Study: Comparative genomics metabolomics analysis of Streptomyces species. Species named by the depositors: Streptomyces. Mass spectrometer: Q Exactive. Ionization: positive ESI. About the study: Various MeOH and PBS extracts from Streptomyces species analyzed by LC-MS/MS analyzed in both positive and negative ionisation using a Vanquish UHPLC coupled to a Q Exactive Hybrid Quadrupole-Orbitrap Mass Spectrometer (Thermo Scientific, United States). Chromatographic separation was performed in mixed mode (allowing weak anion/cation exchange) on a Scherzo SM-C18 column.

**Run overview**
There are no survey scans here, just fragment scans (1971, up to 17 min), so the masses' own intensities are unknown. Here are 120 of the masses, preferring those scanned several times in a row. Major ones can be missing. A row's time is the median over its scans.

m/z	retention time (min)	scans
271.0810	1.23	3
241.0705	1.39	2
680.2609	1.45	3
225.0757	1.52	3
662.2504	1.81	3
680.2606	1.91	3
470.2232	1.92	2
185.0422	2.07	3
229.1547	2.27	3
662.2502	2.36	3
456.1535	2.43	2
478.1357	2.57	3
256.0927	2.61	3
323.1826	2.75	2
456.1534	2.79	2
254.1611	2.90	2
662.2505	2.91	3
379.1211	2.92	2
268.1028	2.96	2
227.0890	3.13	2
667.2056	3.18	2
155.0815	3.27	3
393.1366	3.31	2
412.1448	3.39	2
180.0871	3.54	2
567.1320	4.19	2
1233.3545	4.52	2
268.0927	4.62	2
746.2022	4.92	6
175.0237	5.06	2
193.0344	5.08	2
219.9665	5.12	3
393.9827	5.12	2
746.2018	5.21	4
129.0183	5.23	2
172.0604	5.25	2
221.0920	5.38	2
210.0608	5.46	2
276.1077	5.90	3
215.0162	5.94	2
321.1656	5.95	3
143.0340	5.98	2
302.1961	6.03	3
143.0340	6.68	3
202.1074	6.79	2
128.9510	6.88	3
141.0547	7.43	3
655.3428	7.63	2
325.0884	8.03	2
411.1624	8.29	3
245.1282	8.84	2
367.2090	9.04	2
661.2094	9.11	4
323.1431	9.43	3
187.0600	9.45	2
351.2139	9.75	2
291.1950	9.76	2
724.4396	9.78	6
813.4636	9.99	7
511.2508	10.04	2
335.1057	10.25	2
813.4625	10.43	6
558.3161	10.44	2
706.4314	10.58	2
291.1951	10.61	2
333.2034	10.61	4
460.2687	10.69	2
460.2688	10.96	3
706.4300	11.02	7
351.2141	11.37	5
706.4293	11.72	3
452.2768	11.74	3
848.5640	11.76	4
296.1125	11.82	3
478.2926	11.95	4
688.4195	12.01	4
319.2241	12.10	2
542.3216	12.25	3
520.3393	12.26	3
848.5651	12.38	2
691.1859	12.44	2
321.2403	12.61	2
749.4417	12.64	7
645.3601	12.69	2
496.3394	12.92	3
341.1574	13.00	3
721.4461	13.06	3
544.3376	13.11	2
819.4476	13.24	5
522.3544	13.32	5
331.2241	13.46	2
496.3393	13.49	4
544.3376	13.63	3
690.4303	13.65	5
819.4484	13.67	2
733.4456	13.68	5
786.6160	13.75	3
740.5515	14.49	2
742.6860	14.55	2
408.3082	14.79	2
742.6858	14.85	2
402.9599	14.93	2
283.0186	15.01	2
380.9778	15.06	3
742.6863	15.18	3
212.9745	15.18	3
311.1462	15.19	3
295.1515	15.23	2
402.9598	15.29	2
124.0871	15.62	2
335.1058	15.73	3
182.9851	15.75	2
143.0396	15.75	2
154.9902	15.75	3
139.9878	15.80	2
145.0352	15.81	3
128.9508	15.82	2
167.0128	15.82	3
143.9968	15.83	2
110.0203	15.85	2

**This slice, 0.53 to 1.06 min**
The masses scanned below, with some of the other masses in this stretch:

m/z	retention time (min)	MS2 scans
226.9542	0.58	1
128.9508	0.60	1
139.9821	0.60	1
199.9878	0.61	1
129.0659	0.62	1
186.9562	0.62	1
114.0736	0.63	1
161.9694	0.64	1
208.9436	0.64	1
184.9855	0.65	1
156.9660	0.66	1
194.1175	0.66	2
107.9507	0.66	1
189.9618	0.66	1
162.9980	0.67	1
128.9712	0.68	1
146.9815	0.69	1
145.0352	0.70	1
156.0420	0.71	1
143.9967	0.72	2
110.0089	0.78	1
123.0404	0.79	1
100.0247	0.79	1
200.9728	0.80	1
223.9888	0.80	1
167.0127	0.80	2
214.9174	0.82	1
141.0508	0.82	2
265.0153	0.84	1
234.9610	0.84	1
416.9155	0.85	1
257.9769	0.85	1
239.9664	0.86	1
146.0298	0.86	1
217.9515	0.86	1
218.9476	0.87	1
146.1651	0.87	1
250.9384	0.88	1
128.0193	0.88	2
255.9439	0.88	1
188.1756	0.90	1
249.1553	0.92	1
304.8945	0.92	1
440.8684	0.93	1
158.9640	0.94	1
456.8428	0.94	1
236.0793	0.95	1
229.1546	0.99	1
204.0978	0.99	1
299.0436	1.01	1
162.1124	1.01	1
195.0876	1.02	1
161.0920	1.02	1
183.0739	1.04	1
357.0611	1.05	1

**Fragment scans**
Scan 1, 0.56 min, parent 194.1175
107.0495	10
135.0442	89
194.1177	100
Composition C11H16NO2+; not identified further. Confidence 0.99.
Peak formulas, by exact mass:
194.1177 = precursor
135.0442 = C8H7O2+
107.0495 = C7H7O+

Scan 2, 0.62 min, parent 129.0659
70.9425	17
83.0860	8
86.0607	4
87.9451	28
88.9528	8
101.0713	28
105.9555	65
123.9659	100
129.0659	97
Composition C5H9N2O2+; not identified further. Some main peaks are unassigned, so the spectrum may be mixed.

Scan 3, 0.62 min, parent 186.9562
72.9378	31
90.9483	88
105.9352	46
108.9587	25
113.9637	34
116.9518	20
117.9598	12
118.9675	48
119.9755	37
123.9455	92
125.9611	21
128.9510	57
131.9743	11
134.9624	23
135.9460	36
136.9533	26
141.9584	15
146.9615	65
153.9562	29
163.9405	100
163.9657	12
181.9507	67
Reads as inorganic or metal-containing ion. Confidence 0.80.

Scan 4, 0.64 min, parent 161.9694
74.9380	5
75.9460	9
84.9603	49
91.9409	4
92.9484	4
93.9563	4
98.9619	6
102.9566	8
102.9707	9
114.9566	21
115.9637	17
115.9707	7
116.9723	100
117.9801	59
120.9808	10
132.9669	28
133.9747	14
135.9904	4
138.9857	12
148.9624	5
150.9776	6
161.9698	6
Reads as inorganic or metal-containing ion. Confidence 0.80.

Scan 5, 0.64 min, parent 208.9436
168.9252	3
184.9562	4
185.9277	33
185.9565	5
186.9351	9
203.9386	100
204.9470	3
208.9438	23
Reads as inorganic or metal-containing ion. Confidence 0.80.

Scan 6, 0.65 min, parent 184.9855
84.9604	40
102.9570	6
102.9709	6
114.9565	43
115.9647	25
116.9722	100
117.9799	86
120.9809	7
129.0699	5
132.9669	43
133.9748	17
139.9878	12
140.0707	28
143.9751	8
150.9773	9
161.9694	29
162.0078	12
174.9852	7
Reads as inorganic or metal-containing ion. Confidence 0.80.

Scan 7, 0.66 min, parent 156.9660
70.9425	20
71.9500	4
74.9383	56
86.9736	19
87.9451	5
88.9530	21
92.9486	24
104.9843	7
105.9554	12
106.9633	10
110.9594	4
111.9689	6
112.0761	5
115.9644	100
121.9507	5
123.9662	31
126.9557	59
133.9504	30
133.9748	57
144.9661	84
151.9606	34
Reads as inorganic or metal-containing ion. Confidence 0.80.

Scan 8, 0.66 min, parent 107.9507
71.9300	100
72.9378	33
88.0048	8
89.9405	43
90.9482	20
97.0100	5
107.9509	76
Reads as inorganic or metal-containing ion. Confidence 0.80.

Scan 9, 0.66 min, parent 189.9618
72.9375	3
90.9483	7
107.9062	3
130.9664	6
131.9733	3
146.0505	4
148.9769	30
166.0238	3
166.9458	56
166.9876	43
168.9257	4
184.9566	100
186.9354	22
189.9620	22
Reads as inorganic or metal-containing ion. Confidence 0.80.

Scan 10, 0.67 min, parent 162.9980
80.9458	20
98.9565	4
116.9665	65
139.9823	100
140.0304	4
Reads as inorganic or metal-containing ion. Confidence 0.80.

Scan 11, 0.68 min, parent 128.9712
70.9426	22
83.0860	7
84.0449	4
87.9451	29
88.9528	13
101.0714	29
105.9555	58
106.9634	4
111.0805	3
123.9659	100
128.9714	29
Unassigned.

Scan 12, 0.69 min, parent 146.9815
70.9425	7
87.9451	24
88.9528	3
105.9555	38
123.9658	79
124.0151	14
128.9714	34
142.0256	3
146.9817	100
Reads as inorganic or metal-containing ion. Confidence 0.80.

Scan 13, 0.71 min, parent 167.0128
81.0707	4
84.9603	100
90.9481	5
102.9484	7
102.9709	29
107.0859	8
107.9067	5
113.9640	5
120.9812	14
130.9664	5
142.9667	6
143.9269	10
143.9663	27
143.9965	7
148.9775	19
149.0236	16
Reads as inorganic or metal-containing ion. Confidence 0.65.

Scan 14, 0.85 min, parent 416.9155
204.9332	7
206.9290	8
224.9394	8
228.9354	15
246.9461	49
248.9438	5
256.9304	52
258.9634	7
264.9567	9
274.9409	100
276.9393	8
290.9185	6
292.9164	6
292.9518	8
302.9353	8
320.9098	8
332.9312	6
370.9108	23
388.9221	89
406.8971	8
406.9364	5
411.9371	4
Reads as inorganic or metal-containing ion. Confidence 0.80.

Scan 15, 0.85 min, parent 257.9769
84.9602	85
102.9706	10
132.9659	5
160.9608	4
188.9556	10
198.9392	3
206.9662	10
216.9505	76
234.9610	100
Reads as inorganic or metal-containing ion. Confidence 0.80.

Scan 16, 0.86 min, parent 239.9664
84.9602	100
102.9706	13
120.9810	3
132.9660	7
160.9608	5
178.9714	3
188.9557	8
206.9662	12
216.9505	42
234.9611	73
Reads as inorganic or metal-containing ion. Confidence 0.80.

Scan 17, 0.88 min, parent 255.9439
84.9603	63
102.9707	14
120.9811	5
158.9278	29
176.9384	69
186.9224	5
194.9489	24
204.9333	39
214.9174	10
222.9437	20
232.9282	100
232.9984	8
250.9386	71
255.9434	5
Reads as inorganic or metal-containing ion. Confidence 0.80.

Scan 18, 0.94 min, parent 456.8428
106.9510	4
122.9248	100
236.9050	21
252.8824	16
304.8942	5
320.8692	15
Reads as inorganic or metal-containing ion. Confidence 0.80.

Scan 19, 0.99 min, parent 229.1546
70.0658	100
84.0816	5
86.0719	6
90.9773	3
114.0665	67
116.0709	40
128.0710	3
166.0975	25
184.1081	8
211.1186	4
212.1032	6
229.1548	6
Likely formula C11H20N2O3 ([M+H]+, ion C11H21N2O3+). Confidence 0.98. Class: Carboxylic acids and derivatives.
Peak formulas, by exact mass:
229.1548 = precursor
116.0709 = C5H10NO2+
84.0816 = C5H10N+
70.0658 = C4H8N+

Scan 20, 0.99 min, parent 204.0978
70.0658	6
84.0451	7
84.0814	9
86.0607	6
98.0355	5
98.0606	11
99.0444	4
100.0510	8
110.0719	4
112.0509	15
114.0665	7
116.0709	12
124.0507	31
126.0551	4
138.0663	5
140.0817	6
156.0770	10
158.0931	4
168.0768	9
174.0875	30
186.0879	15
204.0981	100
Composition C7H14N3O4+; not identified further. Confidence 0.99.
Peak formulas, by exact mass:
204.0981 = precursor
186.0879 = C7H12N3O3+
174.0875 = C6H12N3O3+
168.0768 = C7H10N3O2+
158.0931 = C6H12N3O2+
156.0770 = C6H10N3O2+
140.0817 = C6H10N3O+
138.0663 = C6H8N3O+
124.0507 = C5H6N3O+
116.0709 = C5H10NO2+
114.0665 = C4H8N3O+
112.0509 = C4H6N3O+
110.0719 = C5H8N3+
100.0510 = C3H6N3O+
99.0444 = C5H7O2+
98.0606 = C5H8NO+
98.0355 = C3H4N3O+
86.0607 = C4H8NO+
84.0814 = C5H10N+
84.0451 = C4H6NO+
70.0658 = C4H8N+

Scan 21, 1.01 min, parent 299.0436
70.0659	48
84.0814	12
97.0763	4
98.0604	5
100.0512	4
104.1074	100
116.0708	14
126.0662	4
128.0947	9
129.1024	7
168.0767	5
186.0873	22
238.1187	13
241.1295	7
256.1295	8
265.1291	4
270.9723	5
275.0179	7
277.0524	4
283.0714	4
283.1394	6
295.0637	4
By mass alone: 168.0767 C7H10N3O2+, 84.0814 C5H10N+.

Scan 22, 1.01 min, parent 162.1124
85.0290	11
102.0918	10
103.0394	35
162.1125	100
Composition C7H16NO3+; not identified further. Confidence 1.00. Class: Organonitrogen compounds.
Peak formulas, by exact mass:
162.1125 = precursor
103.0394 = C4H7O3+
102.0918 = C5H12NO+
85.0290 = C4H5O2+

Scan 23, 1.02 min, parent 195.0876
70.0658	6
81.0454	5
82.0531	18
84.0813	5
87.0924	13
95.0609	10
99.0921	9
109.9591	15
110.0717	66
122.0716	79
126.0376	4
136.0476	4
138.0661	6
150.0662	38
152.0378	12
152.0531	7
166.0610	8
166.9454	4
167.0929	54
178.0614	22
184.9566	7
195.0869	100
Composition C8H11N4O2+; not identified further. Confidence 1.00. Class: Carboxylic acids and derivatives.
Peak formulas, by exact mass:
195.0869 = precursor
178.0614 = C8H8N3O2+
167.0929 = C7H11N4O+
166.0610 = C7H8N3O2+
150.0662 = C7H8N3O+
138.0661 = C6H8N3O+
122.0716 = C6H8N3+
110.0717 = C5H8N3+
99.0921 = C5H11N2+
95.0609 = C5H7N2+
84.0813 = C5H10N+
81.0454 = C4H5N2+
70.0658 = C4H8N+

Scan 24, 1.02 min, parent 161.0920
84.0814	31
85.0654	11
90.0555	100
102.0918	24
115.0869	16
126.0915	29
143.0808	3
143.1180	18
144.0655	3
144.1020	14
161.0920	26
Likely formula C6H12N2O3 ([M+H]+, ion C6H13N2O3+). Confidence 0.98. Class: Carboxylic acids and derivatives.
Possible structures for C6H12N2O3 [M+H]+ (probability):
beta-Ala-Ala, CC(NC(=O)CCN)C(=O)O (0.17)
alanyl-L-alanine, CC(N)C(=O)NC(C)C(=O)O (0.08)
other (0.75)
Peak formulas, by exact mass:
161.0920 = precursor
115.0869 = C5H11N2O+
102.0918 = C5H12NO+
90.0555 = C3H8NO2+
85.0654 = C5H9O+
84.0814 = C5H10N+

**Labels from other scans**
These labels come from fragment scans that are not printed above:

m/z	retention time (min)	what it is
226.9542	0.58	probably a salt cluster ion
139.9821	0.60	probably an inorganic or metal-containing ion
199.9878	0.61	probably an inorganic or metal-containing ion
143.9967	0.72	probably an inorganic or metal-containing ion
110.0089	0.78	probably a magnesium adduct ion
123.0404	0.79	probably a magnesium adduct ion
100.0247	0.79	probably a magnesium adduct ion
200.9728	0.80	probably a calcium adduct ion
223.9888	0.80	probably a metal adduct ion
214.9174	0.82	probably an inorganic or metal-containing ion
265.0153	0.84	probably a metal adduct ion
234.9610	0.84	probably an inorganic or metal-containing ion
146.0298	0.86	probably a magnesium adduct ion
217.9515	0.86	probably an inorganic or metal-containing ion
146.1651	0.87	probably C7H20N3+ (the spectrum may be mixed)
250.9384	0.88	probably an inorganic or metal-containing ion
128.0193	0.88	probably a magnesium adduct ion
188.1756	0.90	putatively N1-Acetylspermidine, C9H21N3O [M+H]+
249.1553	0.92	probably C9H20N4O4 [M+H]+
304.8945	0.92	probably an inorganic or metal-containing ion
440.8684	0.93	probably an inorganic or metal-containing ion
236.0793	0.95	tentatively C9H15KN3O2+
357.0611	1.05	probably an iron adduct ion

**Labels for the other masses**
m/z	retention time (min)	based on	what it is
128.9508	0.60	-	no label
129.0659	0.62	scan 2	probably C5H9N2O2+ (the spectrum may be mixed)
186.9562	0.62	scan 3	probably an inorganic or metal-containing ion
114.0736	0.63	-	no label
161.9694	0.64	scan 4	probably an inorganic or metal-containing ion
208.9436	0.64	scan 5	probably an inorganic or metal-containing ion
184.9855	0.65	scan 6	probably an inorganic or metal-containing ion
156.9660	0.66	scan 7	probably an inorganic or metal-containing ion
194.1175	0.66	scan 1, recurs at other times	C11H16NO2+ (perhaps background, or a peak's tail)
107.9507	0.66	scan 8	probably an inorganic or metal-containing ion
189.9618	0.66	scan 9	probably an inorganic or metal-containing ion
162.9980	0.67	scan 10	probably an inorganic or metal-containing ion
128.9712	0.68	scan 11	no label
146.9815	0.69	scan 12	probably an inorganic or metal-containing ion
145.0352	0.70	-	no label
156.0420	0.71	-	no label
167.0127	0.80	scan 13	probably an inorganic or metal-containing ion
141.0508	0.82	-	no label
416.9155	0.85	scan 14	probably an inorganic or metal-containing ion
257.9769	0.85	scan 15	probably an inorganic or metal-containing ion
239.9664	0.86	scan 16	probably an inorganic or metal-containing ion
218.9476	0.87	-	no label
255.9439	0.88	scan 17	probably an inorganic or metal-containing ion
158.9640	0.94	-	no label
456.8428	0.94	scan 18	probably an inorganic or metal-containing ion
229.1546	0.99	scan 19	probably C11H20N2O3 [M+H]+
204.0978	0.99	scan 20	C7H14N3O4+
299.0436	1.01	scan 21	no label
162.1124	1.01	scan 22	C7H16NO3+
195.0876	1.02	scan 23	C8H11N4O2+
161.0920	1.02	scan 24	probably C6H12N2O3 [M+H]+
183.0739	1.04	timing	probably [M+Na]+ of the molecule that gives 161.0920 (C6H12N2O3)

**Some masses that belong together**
- At 1.02 min, 2 masses probably come from one molecule, C6H12N2O3: 161.0920 [M+H]+ and 183.0739 [M+Na]+.